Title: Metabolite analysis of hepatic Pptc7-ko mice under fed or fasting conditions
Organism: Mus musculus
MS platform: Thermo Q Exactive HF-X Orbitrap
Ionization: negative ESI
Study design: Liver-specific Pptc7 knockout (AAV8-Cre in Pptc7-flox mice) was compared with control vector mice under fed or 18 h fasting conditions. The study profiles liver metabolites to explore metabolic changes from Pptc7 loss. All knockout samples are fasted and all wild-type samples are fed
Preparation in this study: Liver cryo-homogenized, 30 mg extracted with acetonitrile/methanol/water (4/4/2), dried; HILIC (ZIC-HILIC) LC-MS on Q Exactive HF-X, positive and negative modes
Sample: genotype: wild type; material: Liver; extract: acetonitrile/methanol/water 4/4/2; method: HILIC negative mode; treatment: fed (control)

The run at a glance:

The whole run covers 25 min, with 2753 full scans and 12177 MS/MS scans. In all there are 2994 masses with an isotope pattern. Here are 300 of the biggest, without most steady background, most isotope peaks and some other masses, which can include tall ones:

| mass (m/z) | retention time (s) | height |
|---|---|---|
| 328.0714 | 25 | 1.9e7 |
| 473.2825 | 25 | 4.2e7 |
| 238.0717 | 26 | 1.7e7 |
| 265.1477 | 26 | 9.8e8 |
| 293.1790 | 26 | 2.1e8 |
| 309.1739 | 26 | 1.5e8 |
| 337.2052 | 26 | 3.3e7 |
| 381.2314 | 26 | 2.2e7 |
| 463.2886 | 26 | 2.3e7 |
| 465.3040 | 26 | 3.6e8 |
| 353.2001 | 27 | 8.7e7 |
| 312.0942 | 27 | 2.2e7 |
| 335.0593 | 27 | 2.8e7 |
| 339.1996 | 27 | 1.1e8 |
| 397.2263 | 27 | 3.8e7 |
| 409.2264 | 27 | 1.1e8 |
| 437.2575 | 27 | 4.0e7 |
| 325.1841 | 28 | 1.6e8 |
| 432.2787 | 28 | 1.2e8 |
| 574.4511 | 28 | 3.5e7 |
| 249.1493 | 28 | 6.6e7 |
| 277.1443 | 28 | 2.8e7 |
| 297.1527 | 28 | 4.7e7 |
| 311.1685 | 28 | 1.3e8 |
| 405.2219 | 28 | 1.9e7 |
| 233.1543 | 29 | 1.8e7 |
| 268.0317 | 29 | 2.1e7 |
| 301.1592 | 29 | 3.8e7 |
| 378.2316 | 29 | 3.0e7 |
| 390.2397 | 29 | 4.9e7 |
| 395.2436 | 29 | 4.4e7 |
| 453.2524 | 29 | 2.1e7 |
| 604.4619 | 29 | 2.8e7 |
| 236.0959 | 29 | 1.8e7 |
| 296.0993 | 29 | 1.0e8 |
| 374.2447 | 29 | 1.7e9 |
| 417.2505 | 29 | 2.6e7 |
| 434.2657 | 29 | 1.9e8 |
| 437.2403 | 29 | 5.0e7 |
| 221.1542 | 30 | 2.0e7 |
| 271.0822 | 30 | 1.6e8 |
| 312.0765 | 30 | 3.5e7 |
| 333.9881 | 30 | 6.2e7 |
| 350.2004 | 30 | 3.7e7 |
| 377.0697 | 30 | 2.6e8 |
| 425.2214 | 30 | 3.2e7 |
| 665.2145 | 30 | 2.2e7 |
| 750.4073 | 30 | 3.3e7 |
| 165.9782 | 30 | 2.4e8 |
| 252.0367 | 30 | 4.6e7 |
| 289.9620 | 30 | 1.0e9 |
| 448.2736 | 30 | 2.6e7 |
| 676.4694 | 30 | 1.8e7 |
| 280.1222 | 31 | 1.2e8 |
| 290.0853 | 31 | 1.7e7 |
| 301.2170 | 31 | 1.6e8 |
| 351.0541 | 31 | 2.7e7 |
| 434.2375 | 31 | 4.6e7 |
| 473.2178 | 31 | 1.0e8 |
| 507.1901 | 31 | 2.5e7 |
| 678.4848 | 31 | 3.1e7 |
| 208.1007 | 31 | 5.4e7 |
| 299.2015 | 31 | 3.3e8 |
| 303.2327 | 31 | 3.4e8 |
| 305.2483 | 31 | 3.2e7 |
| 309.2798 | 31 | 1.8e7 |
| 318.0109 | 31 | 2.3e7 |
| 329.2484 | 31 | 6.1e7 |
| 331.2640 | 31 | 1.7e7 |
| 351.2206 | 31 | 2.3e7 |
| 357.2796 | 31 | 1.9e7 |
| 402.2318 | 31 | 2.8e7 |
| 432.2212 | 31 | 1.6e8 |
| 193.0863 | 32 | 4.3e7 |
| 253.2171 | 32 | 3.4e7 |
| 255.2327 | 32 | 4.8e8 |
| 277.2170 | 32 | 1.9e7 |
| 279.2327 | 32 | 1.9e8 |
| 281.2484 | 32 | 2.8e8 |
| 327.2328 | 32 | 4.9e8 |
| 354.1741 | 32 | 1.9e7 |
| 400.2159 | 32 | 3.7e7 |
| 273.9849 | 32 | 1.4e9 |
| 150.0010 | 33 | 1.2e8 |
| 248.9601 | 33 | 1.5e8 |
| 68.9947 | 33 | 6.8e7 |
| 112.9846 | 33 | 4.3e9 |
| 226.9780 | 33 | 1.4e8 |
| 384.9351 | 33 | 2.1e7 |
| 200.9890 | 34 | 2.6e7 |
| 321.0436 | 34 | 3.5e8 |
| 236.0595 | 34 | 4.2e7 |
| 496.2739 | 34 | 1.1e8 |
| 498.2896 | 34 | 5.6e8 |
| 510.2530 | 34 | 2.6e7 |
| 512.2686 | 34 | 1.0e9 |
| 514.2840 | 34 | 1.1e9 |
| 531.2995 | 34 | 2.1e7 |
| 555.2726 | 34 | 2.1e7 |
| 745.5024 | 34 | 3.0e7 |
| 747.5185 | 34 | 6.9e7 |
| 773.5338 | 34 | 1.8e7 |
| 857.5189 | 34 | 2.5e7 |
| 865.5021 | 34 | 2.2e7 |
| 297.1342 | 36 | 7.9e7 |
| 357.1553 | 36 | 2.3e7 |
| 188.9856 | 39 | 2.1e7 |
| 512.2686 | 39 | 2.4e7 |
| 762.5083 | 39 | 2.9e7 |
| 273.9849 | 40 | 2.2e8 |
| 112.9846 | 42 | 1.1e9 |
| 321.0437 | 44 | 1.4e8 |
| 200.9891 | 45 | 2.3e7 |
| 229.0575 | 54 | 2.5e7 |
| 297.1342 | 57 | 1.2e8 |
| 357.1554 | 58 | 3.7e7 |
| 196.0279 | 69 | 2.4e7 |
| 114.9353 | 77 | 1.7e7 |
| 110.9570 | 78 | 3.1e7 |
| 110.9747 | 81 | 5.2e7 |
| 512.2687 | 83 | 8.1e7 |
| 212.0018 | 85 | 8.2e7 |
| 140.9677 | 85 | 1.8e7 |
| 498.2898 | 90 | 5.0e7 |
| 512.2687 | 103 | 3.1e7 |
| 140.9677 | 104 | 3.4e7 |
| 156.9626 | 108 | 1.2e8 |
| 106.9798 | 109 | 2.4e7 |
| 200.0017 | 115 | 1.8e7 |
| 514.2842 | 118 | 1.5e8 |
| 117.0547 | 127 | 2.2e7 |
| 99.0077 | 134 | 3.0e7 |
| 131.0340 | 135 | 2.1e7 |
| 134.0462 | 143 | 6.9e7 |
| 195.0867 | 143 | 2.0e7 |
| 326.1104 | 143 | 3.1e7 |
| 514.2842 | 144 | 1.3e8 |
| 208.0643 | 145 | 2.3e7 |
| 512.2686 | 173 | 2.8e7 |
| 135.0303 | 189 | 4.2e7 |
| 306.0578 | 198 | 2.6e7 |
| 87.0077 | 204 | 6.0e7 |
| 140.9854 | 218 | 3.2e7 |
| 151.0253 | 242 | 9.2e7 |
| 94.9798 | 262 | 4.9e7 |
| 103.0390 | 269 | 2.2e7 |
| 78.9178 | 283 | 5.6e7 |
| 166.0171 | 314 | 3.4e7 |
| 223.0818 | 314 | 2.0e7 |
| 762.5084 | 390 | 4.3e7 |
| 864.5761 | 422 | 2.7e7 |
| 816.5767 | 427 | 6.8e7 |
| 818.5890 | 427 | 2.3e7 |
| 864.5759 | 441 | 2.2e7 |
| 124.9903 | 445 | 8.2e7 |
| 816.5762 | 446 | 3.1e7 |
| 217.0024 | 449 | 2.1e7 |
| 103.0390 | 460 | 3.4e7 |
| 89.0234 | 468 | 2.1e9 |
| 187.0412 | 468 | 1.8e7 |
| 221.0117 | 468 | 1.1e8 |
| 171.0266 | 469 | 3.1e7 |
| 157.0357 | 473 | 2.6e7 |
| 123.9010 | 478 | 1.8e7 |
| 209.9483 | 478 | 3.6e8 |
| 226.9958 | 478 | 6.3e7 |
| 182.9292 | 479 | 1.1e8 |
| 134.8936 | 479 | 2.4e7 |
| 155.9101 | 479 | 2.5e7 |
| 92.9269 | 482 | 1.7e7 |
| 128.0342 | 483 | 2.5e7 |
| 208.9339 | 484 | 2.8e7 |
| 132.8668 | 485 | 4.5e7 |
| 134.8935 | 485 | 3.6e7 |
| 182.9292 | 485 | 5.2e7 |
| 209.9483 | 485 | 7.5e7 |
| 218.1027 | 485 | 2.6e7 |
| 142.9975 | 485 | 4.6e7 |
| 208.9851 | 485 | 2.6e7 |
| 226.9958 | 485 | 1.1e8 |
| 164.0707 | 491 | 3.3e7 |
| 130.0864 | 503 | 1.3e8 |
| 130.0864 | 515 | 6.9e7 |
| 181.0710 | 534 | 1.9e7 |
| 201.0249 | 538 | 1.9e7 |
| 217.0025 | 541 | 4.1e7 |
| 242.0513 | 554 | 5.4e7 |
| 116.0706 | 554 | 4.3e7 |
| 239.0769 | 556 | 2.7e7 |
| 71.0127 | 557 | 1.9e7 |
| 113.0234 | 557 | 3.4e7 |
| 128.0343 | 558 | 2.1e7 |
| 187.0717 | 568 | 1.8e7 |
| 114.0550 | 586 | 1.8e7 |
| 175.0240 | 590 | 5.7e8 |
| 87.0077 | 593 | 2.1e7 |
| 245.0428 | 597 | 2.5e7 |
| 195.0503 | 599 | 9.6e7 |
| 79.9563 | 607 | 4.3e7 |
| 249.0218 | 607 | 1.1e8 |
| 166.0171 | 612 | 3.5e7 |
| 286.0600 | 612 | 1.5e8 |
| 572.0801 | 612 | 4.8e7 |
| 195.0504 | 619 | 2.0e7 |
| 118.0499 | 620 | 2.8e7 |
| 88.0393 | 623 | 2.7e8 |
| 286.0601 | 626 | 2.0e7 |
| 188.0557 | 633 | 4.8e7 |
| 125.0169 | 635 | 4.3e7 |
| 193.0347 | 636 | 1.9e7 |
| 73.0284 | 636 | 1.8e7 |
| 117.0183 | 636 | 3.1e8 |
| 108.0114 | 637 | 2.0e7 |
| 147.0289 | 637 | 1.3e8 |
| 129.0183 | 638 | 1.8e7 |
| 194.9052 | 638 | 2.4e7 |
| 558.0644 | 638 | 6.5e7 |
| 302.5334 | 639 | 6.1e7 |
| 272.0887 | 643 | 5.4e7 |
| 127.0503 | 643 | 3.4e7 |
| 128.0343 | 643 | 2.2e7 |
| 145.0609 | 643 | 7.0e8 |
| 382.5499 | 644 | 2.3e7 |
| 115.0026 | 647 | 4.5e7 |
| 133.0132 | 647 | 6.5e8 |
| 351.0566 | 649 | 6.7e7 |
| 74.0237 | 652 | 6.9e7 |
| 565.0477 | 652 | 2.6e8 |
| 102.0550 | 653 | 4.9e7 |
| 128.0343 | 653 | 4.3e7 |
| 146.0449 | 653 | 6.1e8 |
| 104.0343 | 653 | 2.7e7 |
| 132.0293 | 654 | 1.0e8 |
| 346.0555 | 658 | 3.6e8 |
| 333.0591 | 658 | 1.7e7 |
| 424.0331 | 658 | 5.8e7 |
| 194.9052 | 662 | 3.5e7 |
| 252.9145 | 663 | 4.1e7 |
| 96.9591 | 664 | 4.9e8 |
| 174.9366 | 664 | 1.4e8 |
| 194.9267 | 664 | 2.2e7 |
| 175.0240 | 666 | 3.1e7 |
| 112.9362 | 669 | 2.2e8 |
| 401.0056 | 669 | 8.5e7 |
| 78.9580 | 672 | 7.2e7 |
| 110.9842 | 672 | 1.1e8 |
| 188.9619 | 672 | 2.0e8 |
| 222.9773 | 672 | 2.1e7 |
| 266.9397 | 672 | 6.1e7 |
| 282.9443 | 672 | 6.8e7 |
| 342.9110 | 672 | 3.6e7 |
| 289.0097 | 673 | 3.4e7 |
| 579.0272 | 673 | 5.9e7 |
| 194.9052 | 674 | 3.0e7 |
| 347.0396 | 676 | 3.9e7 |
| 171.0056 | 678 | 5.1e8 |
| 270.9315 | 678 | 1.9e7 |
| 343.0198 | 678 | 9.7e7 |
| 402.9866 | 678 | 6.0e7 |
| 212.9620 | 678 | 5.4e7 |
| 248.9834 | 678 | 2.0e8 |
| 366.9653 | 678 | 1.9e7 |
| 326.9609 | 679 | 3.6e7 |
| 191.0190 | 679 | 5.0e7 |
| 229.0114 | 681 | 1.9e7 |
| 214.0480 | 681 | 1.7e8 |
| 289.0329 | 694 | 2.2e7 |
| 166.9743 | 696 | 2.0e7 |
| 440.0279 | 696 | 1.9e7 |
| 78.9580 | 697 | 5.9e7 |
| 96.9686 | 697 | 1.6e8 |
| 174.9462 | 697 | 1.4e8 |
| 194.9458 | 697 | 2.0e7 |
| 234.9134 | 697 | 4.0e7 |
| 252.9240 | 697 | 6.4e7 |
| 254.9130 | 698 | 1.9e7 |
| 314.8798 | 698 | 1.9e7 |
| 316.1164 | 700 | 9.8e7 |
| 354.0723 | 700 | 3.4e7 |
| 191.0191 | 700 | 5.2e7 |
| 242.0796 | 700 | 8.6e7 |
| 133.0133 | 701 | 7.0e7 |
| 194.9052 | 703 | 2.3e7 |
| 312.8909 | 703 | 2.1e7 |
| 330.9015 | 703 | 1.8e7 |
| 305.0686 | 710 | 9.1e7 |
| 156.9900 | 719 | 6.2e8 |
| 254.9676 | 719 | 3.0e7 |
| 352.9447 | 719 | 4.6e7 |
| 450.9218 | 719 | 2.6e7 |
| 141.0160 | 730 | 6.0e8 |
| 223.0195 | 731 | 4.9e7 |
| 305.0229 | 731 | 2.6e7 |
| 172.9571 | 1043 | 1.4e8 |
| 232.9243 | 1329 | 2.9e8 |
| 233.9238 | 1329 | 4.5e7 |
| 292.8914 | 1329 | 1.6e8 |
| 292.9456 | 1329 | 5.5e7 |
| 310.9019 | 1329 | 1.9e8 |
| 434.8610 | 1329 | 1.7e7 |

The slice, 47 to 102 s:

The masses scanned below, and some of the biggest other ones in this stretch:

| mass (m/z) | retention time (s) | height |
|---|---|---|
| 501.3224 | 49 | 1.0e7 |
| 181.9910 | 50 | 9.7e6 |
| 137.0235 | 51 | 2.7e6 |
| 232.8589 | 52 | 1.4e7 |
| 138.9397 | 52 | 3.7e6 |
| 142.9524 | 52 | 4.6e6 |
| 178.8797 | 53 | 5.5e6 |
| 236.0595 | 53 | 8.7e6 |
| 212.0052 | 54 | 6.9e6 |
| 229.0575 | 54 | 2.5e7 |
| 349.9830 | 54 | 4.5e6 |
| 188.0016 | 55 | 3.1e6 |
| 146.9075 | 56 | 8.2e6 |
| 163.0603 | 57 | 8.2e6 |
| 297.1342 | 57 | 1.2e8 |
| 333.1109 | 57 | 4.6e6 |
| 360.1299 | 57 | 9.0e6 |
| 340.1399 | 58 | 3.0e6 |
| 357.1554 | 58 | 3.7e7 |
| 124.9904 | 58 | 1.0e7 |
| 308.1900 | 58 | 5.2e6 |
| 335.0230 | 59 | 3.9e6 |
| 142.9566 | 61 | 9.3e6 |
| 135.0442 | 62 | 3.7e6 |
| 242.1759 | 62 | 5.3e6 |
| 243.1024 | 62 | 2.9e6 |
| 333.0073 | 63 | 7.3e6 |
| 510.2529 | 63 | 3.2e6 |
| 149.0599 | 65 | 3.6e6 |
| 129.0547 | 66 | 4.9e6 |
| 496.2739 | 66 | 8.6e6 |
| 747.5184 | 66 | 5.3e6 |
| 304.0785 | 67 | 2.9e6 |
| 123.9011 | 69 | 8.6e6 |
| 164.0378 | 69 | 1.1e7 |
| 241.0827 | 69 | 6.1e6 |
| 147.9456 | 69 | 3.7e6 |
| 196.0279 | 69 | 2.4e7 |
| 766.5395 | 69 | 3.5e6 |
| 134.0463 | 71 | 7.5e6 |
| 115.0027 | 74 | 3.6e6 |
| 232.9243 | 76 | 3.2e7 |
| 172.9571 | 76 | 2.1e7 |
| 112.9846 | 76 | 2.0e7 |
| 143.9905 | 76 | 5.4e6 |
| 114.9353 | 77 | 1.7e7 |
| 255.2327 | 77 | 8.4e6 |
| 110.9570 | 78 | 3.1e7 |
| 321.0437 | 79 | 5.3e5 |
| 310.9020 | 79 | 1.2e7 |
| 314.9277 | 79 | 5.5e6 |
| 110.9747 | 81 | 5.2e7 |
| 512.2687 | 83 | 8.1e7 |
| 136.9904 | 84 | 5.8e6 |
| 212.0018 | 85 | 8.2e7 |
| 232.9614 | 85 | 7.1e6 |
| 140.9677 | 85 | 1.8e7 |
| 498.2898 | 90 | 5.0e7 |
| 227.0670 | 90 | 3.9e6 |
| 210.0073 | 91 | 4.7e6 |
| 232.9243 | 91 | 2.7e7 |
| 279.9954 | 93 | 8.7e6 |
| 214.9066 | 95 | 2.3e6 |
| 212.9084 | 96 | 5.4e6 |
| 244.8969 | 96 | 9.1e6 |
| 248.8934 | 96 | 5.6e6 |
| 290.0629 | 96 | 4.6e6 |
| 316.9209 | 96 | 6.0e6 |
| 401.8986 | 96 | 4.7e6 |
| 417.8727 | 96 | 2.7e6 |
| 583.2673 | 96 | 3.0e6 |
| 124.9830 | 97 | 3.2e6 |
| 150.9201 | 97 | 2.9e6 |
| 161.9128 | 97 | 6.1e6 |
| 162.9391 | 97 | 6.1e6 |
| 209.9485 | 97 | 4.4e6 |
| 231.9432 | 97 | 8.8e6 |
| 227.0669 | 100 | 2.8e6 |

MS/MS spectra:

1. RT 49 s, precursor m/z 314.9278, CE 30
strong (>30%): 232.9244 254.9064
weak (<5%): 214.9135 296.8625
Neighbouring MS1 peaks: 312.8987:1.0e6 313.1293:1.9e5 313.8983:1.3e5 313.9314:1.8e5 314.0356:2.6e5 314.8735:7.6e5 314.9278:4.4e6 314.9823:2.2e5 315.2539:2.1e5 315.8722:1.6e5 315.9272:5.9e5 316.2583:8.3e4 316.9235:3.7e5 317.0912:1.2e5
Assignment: Reads as inorganic or metal-containing ion. Estimated probability 0.80.

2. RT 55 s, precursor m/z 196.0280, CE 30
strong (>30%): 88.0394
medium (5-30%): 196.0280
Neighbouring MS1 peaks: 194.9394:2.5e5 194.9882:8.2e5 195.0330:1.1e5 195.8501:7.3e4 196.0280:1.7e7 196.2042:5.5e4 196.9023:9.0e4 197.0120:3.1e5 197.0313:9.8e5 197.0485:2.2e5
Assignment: Tentative composition C5H10NO5S-. Estimated probability 0.52.
Possible structures for C5H11NO5S [M-H]- (probability):
- Tauropine, CC(NCCS(=O)(=O)O)C(=O)O 47%
- something else 53%

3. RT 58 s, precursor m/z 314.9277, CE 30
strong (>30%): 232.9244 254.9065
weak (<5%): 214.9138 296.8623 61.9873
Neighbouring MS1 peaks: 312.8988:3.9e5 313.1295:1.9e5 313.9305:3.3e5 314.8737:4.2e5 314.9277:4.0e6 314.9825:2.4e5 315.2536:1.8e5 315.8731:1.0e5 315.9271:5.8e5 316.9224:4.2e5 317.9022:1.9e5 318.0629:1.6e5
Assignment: Reads as inorganic or metal-containing ion. Estimated probability 0.80.

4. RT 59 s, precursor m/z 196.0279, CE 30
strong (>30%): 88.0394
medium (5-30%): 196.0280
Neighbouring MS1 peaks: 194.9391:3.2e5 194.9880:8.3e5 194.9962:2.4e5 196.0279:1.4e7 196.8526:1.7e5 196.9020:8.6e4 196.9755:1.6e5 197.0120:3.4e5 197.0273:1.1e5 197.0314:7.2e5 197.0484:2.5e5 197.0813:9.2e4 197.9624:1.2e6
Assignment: Tentative composition C5H10NO5S-. Estimated probability 0.52.
Possible structures for C5H11NO5S [M-H]- (probability):
- Tauropine, CC(NCCS(=O)(=O)O)C(=O)O 47%
- something else 53%

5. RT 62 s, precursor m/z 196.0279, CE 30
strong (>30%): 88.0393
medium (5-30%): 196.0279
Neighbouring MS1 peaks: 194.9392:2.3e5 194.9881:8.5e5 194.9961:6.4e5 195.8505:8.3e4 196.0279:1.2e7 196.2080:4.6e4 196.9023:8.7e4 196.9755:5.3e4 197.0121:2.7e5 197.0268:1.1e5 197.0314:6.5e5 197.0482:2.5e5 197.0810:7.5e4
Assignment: Tentative composition C5H10NO5S-. Estimated probability 0.52.
Possible structures for C5H11NO5S [M-H]- (probability):
- Tauropine, CC(NCCS(=O)(=O)O)C(=O)O 47%
- something else 53%

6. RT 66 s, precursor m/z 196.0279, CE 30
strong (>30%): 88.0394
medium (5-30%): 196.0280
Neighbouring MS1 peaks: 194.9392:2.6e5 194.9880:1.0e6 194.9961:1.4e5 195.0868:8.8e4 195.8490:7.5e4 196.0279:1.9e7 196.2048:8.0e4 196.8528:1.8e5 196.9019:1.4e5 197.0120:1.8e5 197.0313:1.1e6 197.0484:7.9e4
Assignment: Tentative composition C5H10NO5S-. Estimated probability 0.52.
Possible structures for C5H11NO5S [M-H]- (probability):
- Tauropine, CC(NCCS(=O)(=O)O)C(=O)O 47%
- something else 53%

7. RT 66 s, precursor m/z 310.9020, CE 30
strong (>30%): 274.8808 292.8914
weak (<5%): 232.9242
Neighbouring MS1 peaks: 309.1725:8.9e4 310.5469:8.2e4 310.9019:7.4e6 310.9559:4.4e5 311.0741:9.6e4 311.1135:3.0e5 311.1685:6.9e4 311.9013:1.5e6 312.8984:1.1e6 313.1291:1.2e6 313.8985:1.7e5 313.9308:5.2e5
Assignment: Reads as inorganic or metal-containing ion. This scan alone may not settle the call. Estimated probability 0.78.

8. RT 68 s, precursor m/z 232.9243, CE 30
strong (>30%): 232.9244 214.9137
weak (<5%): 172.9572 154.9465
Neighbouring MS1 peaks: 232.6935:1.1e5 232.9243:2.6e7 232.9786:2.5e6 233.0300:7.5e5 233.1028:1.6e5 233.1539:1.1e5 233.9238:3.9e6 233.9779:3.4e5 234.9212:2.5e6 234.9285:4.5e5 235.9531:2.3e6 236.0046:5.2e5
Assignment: Reads as inorganic or metal-containing ion. Estimated probability 0.80.

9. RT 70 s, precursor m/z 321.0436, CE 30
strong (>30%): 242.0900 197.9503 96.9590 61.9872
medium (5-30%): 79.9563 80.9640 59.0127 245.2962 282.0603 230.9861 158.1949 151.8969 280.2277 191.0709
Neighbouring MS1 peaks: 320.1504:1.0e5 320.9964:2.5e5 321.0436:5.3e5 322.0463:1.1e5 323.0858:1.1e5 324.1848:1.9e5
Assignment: Tentative composition C15H13O6S-. This scan alone may not settle the call. Much of the strong signal is not assigned to this ion.

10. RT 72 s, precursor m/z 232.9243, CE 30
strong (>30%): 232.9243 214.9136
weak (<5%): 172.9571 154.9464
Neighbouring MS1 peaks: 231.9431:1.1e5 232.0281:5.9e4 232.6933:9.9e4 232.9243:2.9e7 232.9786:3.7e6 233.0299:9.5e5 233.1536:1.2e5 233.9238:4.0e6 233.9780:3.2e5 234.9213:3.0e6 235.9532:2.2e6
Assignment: Reads as inorganic or metal-containing ion. Estimated probability 0.80.

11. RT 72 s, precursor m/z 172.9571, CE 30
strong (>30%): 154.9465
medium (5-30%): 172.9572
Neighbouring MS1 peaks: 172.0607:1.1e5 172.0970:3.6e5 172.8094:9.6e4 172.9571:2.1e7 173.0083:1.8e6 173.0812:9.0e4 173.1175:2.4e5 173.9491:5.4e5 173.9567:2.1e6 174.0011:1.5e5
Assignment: Reads as inorganic or metal-containing ion. Estimated probability 0.80.

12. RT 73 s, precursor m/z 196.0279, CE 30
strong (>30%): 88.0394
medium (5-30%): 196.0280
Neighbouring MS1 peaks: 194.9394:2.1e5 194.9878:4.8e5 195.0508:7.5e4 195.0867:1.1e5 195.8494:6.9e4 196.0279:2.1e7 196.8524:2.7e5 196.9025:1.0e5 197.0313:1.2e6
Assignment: Tentative composition C5H10NO5S-. Estimated probability 0.52.
Possible structures for C5H11NO5S [M-H]- (probability):
- Tauropine, CC(NCCS(=O)(=O)O)C(=O)O 47%
- something else 53%

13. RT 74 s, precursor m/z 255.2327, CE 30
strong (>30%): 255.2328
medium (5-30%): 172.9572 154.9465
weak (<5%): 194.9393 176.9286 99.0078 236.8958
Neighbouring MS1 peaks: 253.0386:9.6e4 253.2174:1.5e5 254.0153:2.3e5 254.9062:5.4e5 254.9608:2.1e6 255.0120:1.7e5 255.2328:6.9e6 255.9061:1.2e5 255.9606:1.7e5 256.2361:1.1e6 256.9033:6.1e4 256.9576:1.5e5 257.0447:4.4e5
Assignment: Likely formula C16H32O2 ([M-H]-, ion C16H31O2-).

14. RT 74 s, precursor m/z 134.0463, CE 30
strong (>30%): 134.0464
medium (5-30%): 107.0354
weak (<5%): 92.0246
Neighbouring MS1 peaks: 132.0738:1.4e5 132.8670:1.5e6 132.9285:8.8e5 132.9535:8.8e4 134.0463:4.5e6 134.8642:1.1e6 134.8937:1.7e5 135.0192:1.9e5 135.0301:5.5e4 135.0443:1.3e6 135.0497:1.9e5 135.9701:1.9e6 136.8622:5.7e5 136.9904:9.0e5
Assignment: Neutral losses: HCN to 107.0354. Composition C5H4N5-; not identified further. This scan alone may not settle the call. Estimated probability 0.90.

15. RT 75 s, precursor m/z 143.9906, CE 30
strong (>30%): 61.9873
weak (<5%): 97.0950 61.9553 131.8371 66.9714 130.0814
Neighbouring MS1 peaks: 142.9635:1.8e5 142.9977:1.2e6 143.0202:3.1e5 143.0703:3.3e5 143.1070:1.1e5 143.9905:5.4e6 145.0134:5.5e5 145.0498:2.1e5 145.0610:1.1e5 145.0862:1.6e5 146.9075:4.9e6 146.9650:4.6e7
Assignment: Reads as inorganic or metal-containing ion. Estimated probability 0.65.

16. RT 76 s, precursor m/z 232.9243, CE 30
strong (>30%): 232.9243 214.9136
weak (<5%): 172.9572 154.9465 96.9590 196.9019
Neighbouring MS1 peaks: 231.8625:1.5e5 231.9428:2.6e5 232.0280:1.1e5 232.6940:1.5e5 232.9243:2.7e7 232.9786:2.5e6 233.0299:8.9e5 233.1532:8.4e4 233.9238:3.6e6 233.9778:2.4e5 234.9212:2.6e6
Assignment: Reads as inorganic or metal-containing ion. Estimated probability 0.80.

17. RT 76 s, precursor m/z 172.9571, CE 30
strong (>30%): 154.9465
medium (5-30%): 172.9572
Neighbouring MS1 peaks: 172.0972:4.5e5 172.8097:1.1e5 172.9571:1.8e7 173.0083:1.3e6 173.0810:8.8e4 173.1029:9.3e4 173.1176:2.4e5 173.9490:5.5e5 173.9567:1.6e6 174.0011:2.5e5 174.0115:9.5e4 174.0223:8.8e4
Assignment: Reads as inorganic or metal-containing ion. Estimated probability 0.80.

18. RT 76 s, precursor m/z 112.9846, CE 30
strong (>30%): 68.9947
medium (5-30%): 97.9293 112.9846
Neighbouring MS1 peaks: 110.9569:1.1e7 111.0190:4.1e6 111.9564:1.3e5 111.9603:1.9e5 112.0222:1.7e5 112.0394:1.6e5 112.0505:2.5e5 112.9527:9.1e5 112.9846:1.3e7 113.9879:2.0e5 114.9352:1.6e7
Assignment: Neutral losses: CO2 to 68.9947. Likely Trifluoroacetic acid, O=C(O)C(F)(F)F (C2HF3O2, [M-H]-). Estimated probability 0.82. Class: Carboxylic acids and derivatives.
Possible structures for C2HF3O2 [M-H]- (probability):
- Trifluoroacetic acid, O=C(O)C(F)(F)F 82%
- something else 18%

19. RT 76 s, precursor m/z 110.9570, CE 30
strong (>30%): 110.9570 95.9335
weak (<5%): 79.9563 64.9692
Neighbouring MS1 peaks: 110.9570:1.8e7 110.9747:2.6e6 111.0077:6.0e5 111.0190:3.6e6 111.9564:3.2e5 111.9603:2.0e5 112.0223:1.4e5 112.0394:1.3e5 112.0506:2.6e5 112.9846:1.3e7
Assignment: [M-H]- of CH4O2S2; best candidate, uncertain: (sulfanylsulfonyl)methane, CS(=O)(=O)S. Estimated probability 0.53. Class: Sulfonyls.
Possible structures for CH4O2S2 [M-H]- (probability):
- (sulfanylsulfonyl)methane, CS(=O)(=O)S 53%
- sulfinosulfanylmethane, CSS(=O)O 14%
- something else 33%

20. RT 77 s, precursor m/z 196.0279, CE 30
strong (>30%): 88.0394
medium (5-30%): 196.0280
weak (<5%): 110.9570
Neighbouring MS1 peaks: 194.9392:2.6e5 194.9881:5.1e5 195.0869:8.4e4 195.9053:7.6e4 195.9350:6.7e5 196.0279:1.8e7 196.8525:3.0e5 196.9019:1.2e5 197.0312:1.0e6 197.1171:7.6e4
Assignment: Tentative composition C5H10NO5S-. Estimated probability 0.52.
Possible structures for C5H11NO5S [M-H]- (probability):
- Tauropine, CC(NCCS(=O)(=O)O)C(=O)O 47%
- something else 53%

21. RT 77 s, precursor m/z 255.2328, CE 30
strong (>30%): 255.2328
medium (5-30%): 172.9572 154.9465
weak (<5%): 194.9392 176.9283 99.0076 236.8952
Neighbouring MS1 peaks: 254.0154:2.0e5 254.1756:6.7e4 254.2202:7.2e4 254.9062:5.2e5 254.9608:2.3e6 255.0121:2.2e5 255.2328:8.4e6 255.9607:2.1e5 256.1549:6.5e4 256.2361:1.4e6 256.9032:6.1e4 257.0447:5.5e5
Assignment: Likely formula C16H32O2 ([M-H]-, ion C16H31O2-).

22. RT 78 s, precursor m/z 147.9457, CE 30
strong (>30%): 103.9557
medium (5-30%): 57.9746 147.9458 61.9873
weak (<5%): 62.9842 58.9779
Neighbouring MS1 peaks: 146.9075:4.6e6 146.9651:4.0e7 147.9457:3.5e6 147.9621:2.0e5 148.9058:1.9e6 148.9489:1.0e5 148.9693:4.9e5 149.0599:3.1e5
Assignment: Reads as inorganic or metal-containing ion. Estimated probability 0.80.

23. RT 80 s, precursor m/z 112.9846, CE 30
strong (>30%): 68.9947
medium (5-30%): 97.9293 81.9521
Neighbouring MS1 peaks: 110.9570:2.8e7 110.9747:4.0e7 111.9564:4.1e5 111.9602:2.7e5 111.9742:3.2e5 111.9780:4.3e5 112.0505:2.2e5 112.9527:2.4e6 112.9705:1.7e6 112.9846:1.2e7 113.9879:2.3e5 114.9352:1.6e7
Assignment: Neutral losses: CO2 to 68.9947. Likely Trifluoroacetic acid, O=C(O)C(F)(F)F (C2HF3O2, [M-H]-). Estimated probability 0.82. Class: Carboxylic acids and derivatives.
Possible structures for C2HF3O2 [M-H]- (probability):
- Trifluoroacetic acid, O=C(O)C(F)(F)F 82%
- something else 18%

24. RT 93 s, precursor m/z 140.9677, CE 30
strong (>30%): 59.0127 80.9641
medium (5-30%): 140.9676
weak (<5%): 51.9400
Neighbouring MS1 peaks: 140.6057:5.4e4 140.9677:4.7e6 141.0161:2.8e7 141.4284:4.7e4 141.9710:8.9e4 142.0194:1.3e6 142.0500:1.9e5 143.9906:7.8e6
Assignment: Likely formula C2H6O3S2 ([M-H]-, ion C2H5O3S2-). This scan alone may not settle the call. Estimated probability 0.72. The spectrum may be mixed.
Possible structures for C2H6O3S2 [M-H]- (probability):
- 2-Mercaptoethanesulfonic acid, O=S(=O)(O)CCS 32%
- something else 68%

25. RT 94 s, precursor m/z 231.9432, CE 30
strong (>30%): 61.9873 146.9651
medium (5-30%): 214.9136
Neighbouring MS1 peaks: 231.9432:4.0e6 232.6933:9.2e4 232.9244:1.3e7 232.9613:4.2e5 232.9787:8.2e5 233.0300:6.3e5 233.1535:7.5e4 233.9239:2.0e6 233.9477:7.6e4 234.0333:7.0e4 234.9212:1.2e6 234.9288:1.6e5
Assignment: Probably not a sample metabolite as such: salt cluster ion, N3O9Na2-. Estimated probability 0.97.

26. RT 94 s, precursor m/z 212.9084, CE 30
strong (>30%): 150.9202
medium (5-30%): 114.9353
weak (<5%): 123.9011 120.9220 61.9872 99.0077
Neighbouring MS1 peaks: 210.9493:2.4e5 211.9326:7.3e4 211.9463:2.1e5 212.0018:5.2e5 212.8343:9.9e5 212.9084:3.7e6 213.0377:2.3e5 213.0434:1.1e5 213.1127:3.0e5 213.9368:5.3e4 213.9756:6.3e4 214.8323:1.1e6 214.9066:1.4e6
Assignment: Reads as inorganic or metal-containing ion. Estimated probability 0.80.

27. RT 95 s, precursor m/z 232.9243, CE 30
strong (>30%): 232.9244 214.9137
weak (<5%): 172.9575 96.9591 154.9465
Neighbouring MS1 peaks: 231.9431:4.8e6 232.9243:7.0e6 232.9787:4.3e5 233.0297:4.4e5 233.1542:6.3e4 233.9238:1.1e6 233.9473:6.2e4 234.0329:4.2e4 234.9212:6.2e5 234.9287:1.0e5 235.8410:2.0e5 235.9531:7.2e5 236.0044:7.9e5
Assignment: Reads as inorganic or metal-containing ion. Estimated probability 0.80.

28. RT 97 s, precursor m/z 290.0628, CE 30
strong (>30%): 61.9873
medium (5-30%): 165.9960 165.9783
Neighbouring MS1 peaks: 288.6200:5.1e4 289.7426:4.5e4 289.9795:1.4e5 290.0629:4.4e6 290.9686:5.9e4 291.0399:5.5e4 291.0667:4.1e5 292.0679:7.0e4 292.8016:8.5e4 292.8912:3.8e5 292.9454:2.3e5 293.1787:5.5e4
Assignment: Reads as inorganic or metal-containing ion. Estimated probability 0.80.

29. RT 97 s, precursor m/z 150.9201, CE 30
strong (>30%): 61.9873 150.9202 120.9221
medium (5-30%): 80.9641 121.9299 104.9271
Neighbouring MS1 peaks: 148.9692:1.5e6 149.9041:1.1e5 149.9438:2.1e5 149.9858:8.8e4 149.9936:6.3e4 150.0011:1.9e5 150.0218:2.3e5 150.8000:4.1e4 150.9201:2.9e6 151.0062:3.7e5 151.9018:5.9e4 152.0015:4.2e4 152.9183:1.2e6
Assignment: Reads as inorganic or metal-containing ion. Estimated probability 0.65.

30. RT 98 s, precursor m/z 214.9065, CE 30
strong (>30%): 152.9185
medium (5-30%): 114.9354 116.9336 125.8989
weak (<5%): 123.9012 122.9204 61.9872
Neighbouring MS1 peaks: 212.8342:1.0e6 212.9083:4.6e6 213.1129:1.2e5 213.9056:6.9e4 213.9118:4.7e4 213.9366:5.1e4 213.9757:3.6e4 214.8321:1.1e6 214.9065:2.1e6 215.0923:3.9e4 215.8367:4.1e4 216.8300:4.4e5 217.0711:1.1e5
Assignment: Reads as inorganic or metal-containing ion. Estimated probability 0.65.

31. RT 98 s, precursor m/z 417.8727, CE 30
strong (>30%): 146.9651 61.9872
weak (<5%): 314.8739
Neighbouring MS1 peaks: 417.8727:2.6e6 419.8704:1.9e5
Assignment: Probably not a sample metabolite as such: salt cluster ion, N5O15Na3K-. Estimated probability 0.78.

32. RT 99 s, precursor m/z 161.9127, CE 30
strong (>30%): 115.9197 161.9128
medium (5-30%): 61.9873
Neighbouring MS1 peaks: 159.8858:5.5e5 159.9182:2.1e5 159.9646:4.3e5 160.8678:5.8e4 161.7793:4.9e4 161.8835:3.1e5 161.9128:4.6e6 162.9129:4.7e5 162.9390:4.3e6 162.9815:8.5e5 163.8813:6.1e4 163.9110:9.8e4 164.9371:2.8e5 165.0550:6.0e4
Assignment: Reads as inorganic or metal-containing ion. This scan alone may not settle the call. Estimated probability 0.78.

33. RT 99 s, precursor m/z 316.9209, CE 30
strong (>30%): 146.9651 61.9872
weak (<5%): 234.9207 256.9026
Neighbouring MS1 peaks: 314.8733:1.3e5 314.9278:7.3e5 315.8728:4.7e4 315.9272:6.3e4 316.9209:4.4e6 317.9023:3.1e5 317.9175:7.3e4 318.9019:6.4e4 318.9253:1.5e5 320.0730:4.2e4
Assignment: Reads as inorganic or metal-containing ion. Estimated probability 0.65.

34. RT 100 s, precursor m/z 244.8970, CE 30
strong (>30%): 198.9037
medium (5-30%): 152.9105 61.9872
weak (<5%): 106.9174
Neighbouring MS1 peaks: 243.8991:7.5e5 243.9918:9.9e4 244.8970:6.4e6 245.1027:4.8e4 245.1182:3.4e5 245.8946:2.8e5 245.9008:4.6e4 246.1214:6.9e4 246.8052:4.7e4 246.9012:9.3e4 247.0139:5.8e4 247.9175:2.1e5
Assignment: Reads as inorganic or metal-containing ion. Estimated probability 0.80.

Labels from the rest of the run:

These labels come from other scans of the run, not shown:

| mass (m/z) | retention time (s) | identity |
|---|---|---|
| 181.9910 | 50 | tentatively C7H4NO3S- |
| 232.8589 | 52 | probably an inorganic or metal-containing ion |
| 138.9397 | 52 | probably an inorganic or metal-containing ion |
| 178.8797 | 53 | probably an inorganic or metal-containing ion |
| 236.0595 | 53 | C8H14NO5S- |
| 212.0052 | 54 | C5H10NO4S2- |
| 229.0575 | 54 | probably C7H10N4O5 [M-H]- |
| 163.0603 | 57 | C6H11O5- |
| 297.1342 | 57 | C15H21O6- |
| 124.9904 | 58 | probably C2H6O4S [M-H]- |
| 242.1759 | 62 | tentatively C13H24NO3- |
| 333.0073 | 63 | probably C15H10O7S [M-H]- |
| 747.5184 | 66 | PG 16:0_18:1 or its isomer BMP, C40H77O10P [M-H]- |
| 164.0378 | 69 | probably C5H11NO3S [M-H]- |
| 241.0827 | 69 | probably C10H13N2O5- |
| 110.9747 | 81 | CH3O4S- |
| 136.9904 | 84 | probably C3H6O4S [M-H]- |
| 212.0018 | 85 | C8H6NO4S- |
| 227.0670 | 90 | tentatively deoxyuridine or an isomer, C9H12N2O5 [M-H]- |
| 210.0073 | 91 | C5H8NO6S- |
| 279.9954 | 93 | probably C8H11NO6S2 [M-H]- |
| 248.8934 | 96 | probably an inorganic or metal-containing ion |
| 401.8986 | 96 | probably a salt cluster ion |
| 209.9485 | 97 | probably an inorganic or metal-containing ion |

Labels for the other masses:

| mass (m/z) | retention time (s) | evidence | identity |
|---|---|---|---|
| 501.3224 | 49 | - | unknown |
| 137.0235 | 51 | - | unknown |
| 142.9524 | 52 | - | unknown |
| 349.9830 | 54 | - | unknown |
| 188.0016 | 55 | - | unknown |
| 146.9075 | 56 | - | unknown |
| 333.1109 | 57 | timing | probably [M+Cl]- of the molecule that gives 297.1342 (C15H22O6) |
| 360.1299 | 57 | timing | probably [M+NO3]- of the molecule that gives 297.1342 (C15H22O6) |
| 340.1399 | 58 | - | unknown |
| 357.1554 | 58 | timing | probably [M+CH3COO]- of the molecule that gives 297.1342 (C15H22O6) |
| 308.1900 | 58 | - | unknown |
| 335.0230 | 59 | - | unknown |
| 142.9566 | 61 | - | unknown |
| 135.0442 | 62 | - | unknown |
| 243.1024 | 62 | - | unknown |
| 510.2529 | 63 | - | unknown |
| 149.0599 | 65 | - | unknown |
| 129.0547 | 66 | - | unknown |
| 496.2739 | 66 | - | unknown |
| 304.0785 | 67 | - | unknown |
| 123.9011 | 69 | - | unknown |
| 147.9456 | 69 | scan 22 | probably an inorganic or metal-containing ion |
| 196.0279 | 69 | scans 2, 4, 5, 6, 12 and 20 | tentatively C5H10NO5S- |
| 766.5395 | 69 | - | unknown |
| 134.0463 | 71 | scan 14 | probably C5H4N5- |
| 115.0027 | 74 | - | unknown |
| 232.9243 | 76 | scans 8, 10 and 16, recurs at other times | probably an inorganic or metal-containing ion (perhaps background, or a peak's tail) |
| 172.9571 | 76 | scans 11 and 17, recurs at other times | probably an inorganic or metal-containing ion (perhaps background, or a peak's tail) |
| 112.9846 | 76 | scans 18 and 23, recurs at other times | likely Trifluoroacetic acid, C2HF3O2 [M-H]-, usually a lab contaminant (perhaps background, or a peak's tail) |
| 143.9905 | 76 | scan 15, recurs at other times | probably an inorganic or metal-containing ion (perhaps background, or a peak's tail) |
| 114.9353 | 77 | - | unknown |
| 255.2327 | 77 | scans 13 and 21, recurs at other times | probably C16H32O2 [M-H]- (perhaps background, or a peak's tail) |
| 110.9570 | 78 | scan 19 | tentatively (sulfanylsulfonyl)methane, CH4O2S2 [M-H]- |
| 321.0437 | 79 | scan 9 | tentatively C15H13O6S- (the spectrum may be mixed) |
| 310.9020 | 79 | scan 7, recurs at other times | probably an inorganic or metal-containing ion (perhaps background, or a peak's tail) |
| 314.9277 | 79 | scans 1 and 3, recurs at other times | probably an inorganic or metal-containing ion (perhaps background, or a peak's tail) |
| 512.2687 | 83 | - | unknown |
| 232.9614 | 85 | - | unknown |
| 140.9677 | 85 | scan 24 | probably C2H6O3S2 [M-H]- (the spectrum may be mixed) |
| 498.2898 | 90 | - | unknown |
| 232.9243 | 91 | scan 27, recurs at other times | probably an inorganic or metal-containing ion (perhaps background, or a peak's tail) |
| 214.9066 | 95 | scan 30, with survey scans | probably an isotope peak of 212.9084 |
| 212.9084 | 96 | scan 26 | probably an inorganic or metal-containing ion |
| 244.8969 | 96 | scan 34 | probably an inorganic or metal-containing ion |
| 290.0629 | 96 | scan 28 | probably an inorganic or metal-containing ion |
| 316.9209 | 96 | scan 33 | probably an inorganic or metal-containing ion |
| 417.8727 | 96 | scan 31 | probably a salt cluster ion |
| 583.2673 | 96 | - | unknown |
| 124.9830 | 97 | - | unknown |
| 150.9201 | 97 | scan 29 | probably an inorganic or metal-containing ion |
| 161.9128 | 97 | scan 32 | probably an inorganic or metal-containing ion |
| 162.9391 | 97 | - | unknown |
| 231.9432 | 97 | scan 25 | probably a salt cluster ion |
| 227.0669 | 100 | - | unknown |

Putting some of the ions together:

- At 57 s, 4 masses probably come from one molecule, C15H22O6: 297.1342 [M-H]-, 357.1554 [M+CH3COO]-, 333.1109 [M+Cl]- and 360.1299 [M+NO3]-.